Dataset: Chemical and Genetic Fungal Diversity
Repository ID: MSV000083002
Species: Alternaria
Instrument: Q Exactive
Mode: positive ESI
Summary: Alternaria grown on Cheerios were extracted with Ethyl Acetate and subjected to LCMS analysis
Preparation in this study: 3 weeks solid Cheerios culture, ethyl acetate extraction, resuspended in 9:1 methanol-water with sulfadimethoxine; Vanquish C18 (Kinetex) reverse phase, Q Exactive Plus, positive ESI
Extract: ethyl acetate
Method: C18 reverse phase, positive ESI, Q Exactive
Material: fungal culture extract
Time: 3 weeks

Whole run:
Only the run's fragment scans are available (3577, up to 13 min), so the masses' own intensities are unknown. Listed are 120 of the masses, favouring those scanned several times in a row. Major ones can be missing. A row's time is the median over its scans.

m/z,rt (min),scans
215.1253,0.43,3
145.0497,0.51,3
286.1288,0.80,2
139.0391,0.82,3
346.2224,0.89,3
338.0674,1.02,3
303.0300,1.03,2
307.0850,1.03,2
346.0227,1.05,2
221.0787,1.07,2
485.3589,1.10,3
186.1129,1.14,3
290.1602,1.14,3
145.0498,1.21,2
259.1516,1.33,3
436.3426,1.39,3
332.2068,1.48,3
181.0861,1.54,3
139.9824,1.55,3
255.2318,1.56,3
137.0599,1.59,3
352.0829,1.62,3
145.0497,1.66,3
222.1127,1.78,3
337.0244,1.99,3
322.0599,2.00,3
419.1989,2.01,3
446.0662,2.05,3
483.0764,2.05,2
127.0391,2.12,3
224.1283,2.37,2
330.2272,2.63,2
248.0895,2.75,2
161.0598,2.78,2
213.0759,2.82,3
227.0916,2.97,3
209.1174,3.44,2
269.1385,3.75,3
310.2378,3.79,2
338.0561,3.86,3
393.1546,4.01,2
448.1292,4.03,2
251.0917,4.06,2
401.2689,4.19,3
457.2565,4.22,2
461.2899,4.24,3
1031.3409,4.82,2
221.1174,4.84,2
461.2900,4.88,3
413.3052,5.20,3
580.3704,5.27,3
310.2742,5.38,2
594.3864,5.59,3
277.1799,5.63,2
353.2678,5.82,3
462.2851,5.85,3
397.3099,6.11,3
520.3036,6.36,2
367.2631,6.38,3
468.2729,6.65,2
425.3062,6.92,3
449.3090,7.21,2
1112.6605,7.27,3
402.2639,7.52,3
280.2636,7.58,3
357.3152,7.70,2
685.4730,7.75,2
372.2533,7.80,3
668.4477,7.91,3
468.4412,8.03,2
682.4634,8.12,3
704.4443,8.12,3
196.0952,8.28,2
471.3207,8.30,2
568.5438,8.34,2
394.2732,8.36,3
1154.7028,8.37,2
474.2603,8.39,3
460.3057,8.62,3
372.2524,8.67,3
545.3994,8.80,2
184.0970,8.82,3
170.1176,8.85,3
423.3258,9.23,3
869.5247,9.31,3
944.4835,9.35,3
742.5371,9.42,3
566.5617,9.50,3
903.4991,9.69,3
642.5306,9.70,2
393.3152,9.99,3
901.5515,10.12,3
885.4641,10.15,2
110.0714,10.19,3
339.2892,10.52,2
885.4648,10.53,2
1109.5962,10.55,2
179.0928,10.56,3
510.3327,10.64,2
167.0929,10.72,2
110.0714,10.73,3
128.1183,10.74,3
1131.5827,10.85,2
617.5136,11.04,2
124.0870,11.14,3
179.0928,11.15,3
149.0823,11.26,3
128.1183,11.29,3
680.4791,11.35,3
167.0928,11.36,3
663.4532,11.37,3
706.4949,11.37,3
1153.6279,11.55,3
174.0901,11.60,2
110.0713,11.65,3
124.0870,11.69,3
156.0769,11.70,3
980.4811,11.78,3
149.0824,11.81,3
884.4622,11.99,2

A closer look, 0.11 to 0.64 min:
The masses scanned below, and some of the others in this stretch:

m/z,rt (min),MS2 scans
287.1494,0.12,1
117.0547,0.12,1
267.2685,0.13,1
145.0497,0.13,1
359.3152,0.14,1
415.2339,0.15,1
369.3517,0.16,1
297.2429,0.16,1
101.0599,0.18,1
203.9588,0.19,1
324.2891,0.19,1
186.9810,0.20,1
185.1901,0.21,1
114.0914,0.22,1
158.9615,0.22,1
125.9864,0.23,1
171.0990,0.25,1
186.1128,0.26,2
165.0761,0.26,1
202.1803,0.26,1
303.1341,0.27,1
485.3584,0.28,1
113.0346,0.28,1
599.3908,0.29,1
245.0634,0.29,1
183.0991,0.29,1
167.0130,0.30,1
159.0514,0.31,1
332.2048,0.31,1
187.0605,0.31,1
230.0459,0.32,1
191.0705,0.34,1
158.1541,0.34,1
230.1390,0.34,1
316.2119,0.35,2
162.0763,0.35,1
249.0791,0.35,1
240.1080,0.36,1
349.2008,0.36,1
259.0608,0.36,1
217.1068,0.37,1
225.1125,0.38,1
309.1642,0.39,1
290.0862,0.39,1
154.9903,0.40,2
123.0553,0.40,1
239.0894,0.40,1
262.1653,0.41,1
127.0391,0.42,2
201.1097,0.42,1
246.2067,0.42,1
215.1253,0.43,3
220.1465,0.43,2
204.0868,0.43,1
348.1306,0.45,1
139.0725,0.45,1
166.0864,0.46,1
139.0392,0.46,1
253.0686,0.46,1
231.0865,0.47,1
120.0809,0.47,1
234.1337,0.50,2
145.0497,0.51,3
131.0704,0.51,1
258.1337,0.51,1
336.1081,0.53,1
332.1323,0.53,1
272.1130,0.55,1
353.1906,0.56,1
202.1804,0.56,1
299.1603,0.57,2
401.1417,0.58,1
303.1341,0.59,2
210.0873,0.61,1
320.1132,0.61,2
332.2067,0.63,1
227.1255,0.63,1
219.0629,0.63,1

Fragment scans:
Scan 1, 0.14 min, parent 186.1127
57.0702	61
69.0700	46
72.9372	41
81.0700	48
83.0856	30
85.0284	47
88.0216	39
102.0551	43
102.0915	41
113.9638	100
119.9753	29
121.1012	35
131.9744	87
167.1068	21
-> Tentative composition C9H16NO3+. A better scan would help confirm this.

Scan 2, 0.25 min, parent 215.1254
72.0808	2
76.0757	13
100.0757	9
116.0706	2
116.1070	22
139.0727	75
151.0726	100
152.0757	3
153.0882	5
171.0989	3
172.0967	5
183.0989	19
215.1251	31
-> Tentatively 2-N,4-N-bis(methoxymethyl)-1,3,5-triazine-2,4,6-triamine, COCNc1nc(N)nc(NCOC)n1 (C7H14N6O2, [M+H]+). Likely class: Triazines.
Candidates for C7H14N6O2 [M+H]+, with the chance of each: 2-N,4-N-bis(methoxymethyl)-1,3,5-triazine-2,4,6-triamine, COCNc1nc(N)nc(NCOC)n1, p=0.67; 2-N,2-N-bis(methoxymethyl)-1,3,5-triazine-2,4,6-triamine, COCN(COC)c1nc(N)nc(N)n1, p=0.10; something else, p=0.23

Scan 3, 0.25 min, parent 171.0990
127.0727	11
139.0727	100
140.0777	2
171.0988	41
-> [M+H]+ of C5H10N6O, probably 2-N-(methoxymethyl)-1,3,5-triazine-2,4,6-triamine, COCNc1nc(N)nc(N)n1. Likely class: Triazines.
Candidates for C5H10N6O [M+H]+, with the chance of each: 2-N-(methoxymethyl)-1,3,5-triazine-2,4,6-triamine, COCNc1nc(N)nc(N)n1, p=0.73; something else, p=0.27

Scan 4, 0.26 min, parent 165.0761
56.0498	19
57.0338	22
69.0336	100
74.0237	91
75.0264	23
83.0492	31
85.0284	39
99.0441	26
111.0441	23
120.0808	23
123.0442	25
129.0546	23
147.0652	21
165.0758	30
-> Neutral losses: H2O to 147.0652, 2 H2O to 129.0546, 3 H2O to 111.0441. Fragments with one fitting formula: 99.0441 C5H7O2+, 57.0338 C3H5O+, 56.0498 C3H6N+.

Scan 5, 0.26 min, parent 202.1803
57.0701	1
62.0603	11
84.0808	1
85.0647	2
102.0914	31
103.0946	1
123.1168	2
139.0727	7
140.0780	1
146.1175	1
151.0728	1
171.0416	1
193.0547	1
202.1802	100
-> [M+H]+ of C11H23NO2, probably 4-Hydroxy-1-(2-hydroxyethyl)-2,2,6,6-tetramethylpiperidine, CC1(C)CC(O)CC(C)(C)N1CCO. Likely class: Piperidines.
Candidates for C11H23NO2 [M+H]+, with the chance of each: 4-Hydroxy-1-(2-hydroxyethyl)-2,2,6,6-tetramethylpiperidine, CC1(C)CC(O)CC(C)(C)N1CCO, p=0.77; 1-(2-hydroxyethyl)-2,2,5,6-tetramethylpiperidin-4-ol, CC1C(O)CC(C)(C)N(CCO)C1C, p=0.04; 1-(2-hydroxyethyl)-2,2,5,5-tetramethylpiperidin-4-ol, CC1(C)CN(CCO)C(C)(C)CC1O, p=0.04; something else, p=0.15

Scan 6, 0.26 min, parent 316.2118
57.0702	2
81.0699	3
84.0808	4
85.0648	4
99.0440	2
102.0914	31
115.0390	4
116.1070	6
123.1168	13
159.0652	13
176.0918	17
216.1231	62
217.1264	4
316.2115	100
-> Tentatively COC(=O)CCC(=O)OCCN1C(C)(C)CC(O)CC1(C)C (C16H29NO5, [M+H]+).
Candidates for C16H29NO5 [M+H]+, with the chance of each: COC(=O)CCC(=O)OCCN1C(C)(C)CC(O)CC1(C)C, p=0.64; C=C(CC(=O)OC)OOCCN1C(C)(C)CC(O)CC1(C)C, p=0.06; COC(=O)CCC(=O)OCCN1C(C)(C)CCC(O)C1(C)C, p=0.03; something else, p=0.27

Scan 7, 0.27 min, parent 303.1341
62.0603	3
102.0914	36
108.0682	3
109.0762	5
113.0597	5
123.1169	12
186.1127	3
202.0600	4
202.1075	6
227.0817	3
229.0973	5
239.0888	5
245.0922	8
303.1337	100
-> Tentative composition C16H19N2O4+.
Candidates for C16H18N2O4 [M+H]+, with the chance of each: Cn1c(=O)c(C(=O)NCC2CCCO2)c(O)c2ccccc21, p=0.20; CC(=O)C(C)(C)NC(=O)c1c(O)c2ccccc2n(C)c1=O, p=0.04; something else, p=0.76

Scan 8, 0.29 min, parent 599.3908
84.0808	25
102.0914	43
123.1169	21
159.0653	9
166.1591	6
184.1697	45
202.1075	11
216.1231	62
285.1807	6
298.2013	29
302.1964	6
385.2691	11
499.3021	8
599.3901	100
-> Tentative composition C31H55N2O9+.

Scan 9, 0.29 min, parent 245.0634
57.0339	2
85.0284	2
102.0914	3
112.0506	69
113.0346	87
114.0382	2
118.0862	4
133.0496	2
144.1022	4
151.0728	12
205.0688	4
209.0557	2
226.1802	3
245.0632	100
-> Fragments with one fitting formula: 113.0346 C4H5N2O2+, 112.0506 C4H6N3O+.

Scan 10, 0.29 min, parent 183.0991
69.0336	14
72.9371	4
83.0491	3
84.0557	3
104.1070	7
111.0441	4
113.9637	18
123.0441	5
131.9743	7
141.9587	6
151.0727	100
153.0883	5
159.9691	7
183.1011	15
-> Tentative composition C6H11N6O+. Possibly formed in the source.

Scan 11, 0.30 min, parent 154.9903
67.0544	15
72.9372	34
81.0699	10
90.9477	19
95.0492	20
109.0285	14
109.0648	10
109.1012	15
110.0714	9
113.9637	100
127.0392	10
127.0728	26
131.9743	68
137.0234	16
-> Likely iron adduct ion: FeC4H7N2O+.

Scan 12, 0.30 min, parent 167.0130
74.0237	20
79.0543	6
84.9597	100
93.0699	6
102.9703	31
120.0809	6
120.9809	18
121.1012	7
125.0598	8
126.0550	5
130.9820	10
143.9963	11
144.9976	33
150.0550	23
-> Reads as inorganic or metal-containing ion. A better scan would help confirm this.

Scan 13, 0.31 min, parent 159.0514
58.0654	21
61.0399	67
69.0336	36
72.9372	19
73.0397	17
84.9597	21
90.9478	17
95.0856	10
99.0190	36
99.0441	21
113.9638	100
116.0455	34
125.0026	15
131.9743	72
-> C4H7N4O3+; most likely C4H6N4O3 as [M+H]+. No structure assigned.

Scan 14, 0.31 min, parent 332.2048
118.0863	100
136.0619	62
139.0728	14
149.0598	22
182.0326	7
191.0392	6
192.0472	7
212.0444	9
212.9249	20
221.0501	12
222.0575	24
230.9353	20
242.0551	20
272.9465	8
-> Tentative composition C14H31NNaO6+. This ion alone may not settle the call.

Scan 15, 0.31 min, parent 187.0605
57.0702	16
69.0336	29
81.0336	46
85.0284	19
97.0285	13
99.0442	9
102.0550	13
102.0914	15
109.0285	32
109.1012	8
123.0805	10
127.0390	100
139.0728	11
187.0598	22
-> Tentative composition C8H11O5+.

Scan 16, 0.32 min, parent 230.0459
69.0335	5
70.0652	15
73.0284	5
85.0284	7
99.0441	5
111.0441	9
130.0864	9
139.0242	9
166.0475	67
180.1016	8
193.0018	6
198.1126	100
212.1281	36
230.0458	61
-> C7H13NNaO4S+; most likely C7H13NO4S as [M+Na]+. No structure assigned.

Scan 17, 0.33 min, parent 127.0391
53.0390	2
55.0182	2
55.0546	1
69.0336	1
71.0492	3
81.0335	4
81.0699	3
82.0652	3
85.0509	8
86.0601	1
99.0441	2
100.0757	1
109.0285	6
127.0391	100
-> The ion is C6H7O3+.

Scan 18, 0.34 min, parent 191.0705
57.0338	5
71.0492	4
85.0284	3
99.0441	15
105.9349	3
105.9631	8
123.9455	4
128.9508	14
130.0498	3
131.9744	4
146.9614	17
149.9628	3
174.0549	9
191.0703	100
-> Tentative composition C11H11O3+. A better scan would help confirm this.

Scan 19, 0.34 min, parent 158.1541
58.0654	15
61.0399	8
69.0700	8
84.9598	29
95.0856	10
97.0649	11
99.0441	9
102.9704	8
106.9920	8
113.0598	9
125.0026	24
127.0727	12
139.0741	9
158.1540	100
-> Tentative composition C9H20NO+.

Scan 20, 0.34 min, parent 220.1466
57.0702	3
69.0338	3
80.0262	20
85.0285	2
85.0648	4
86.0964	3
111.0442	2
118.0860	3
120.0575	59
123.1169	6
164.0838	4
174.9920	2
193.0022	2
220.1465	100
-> C11H23ClNO+; most likely C11H22ClNO as [M+H]+. No structure assigned.
Candidates for C11H22ClNO [M+H]+, with the chance of each: CC1(C)CC(O)CC(C)(C)N1CCCl (in silico), p=0.17; something else, p=0.83

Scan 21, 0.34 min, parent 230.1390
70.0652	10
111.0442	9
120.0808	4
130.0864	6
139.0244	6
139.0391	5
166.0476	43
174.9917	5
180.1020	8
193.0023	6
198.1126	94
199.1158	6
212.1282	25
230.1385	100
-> The ion is C11H20NO4+.

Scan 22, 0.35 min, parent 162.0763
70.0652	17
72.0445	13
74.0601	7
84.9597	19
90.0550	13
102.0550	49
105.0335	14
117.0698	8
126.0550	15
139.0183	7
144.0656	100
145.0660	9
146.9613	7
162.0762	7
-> C6H12NO4+; most likely C6H11NO4 as [M+H]+. No structure assigned.

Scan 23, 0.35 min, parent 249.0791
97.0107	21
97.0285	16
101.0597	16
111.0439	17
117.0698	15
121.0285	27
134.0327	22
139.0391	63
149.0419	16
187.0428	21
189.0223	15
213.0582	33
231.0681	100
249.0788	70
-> Tentative composition C10H17O5S+.

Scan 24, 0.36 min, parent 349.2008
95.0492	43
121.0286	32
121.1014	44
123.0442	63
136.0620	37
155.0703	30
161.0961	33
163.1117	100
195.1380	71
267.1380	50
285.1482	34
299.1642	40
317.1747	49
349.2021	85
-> The ion is C20H29O5+.

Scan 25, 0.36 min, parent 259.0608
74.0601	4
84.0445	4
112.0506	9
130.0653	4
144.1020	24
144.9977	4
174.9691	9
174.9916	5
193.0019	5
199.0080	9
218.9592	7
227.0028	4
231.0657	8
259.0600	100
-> The ion is C14H11O5+. A better scan would help confirm this.

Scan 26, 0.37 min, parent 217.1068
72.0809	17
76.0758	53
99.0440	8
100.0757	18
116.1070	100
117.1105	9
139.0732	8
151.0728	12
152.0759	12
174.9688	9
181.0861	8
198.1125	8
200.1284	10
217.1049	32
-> The ion is C10H17O5+. A better scan would help confirm this.

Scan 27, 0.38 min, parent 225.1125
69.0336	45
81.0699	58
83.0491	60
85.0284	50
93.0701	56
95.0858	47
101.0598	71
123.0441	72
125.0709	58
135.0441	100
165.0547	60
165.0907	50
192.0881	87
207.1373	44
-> C12H17O4+; most likely C12H16O4 as [M+H]+. No structure assigned.

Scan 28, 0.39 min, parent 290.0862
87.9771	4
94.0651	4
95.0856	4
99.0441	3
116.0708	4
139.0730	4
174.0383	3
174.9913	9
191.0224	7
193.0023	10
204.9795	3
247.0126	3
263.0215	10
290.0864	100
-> The ion is C10H13N5NaO4+. A better scan would help confirm this.

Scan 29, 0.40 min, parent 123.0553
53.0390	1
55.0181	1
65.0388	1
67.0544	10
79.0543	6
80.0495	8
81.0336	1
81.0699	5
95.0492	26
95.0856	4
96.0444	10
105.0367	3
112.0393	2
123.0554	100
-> The ion is C6H7N2O+.

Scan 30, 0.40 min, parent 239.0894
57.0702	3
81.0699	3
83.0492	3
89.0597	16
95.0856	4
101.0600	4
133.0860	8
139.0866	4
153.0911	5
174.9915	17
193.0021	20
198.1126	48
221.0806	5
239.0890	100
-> The ion is C10H16NaO5+. This ion alone may not settle the call.

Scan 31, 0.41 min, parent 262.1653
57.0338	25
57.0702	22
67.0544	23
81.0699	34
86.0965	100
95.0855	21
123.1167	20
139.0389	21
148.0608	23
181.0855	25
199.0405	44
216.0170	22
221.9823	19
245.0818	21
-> Tentative composition C12H24NO5+.

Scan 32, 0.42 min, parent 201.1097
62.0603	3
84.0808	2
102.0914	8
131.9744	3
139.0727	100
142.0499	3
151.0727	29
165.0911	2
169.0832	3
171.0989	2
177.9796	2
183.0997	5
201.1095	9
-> C6H13N6O2+; most likely C6H12N6O2 as [M+H]+. No structure assigned.
Candidates for C6H12N6O2 [M+H]+, with the chance of each: COCNc1nc(N)nc(NCO)n1, p=0.24; something else, p=0.76

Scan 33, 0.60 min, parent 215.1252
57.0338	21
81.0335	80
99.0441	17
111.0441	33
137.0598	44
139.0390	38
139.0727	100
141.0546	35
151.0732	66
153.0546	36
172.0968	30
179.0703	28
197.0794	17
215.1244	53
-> Tentatively 2-N,4-N-bis(methoxymethyl)-1,3,5-triazine-2,4,6-triamine, COCNc1nc(N)nc(NCOC)n1 (C7H14N6O2, [M+H]+). Likely class: Triazines. A better scan would help confirm this.
Candidates for C7H14N6O2 [M+H]+, with the chance of each: 2-N,4-N-bis(methoxymethyl)-1,3,5-triazine-2,4,6-triamine, COCNc1nc(N)nc(NCOC)n1, p=0.61; 2-N,2-N-bis(methoxymethyl)-1,3,5-triazine-2,4,6-triamine, COCN(COC)c1nc(N)nc(N)n1, p=0.09; something else, p=0.30

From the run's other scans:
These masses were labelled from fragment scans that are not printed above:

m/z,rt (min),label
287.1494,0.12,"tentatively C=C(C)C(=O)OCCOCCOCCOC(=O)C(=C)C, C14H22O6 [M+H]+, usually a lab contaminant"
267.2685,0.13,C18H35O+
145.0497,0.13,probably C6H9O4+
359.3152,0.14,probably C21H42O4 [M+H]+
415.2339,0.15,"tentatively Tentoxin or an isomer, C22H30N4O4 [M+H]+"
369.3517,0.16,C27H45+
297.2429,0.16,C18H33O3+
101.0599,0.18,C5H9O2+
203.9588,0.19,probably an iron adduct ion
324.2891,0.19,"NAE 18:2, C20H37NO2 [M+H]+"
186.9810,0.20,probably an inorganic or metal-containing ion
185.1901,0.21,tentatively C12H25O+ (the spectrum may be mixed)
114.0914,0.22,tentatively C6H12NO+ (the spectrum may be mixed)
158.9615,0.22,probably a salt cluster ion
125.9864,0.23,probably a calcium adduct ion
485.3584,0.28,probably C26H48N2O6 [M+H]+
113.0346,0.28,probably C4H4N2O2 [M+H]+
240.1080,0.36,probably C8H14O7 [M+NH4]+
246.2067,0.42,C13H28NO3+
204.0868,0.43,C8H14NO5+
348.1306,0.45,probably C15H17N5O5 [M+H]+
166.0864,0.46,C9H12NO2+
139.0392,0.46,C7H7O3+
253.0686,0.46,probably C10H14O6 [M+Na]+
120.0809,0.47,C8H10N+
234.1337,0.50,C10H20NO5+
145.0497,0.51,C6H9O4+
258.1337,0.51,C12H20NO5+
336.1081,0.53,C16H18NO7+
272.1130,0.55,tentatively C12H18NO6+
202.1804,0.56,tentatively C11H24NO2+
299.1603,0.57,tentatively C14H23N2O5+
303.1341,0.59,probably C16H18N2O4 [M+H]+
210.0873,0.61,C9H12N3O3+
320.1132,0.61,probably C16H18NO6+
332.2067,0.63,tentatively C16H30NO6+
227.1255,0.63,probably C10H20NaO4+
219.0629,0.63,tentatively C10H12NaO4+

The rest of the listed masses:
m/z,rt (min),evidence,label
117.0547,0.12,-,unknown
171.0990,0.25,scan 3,"likely 2-N-(methoxymethyl)-1,3,5-triazine-2,4,6-triamine, C5H10N6O [M+H]+"
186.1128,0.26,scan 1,tentatively C9H16NO3+
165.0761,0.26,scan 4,unknown
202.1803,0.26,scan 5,"likely 4-Hydroxy-1-(2-hydroxyethyl)-2,2,6,6-tetramethylpiperidine, C11H23NO2 [M+H]+, usually a lab contaminant"
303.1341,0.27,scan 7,tentatively C16H19N2O4+
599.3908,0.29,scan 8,tentatively C31H55N2O9+
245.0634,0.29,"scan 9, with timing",probably [M+Na]+ of the molecule that gives 240.1080 (C8H14O7)
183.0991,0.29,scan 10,tentatively C6H11N6O+
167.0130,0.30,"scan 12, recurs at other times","probably an inorganic or metal-containing ion (perhaps background, or a peak's tail)"
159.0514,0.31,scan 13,probably C4H6N4O3 [M+H]+
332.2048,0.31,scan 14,tentatively C14H31NNaO6+
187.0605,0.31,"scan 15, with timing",probably [M+H-2H2O]+ of the molecule that gives 240.1080 (C8H14O7)
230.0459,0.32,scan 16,probably C7H13NO4S [M+Na]+
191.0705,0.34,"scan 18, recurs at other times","tentatively C11H11O3+ (perhaps background, or a peak's tail)"
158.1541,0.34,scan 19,tentatively C9H20NO+
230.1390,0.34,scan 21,C11H20NO4+
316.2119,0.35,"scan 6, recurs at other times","tentatively COC(=O)CCC(=O)OCCN1C(C)(C)CC(O)CC1(C)C, C16H29NO5 [M+H]+, usually a lab contaminant (perhaps background, or a peak's tail)"
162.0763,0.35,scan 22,probably C6H11NO4 [M+H]+
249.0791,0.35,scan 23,tentatively C10H17O5S+
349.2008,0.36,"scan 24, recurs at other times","C20H29O5+ (perhaps background, or a peak's tail)"
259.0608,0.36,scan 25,probably C14H11O5+
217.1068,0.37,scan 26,probably C10H17O5+
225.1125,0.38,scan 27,probably C12H16O4 [M+H]+
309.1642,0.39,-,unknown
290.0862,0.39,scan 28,probably C10H13N5NaO4+
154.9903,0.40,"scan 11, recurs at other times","probably an iron adduct ion (perhaps background, or a peak's tail)"
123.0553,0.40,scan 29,probably C6H7N2O+
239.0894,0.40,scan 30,probably C10H16NaO5+
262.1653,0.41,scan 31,tentatively C12H24NO5+
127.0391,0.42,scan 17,C6H7O3+
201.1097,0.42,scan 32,probably C6H12N6O2 [M+H]+
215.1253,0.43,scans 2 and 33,"tentatively 2-N,4-N-bis(methoxymethyl)-1,3,5-triazine-2,4,6-triamine, C7H14N6O2 [M+H]+, usually a lab contaminant"
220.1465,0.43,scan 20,probably C11H22ClNO [M+H]+
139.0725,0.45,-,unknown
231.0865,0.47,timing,probably [M+H]+ of the molecule that gives 253.0686 (C10H14O6)
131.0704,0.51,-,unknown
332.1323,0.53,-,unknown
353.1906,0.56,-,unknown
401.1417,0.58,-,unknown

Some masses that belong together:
- At 0.36 min, 3 masses probably come from one molecule, C8H14O7: 240.1080 [M+NH4]+, 245.0634 [M+Na]+ and 187.0605 [M+H-2H2O]+.
- At 0.46 min, 2 masses probably come from one molecule, C10H14O6: 253.0686 [M+Na]+ and 231.0865 [M+H]+.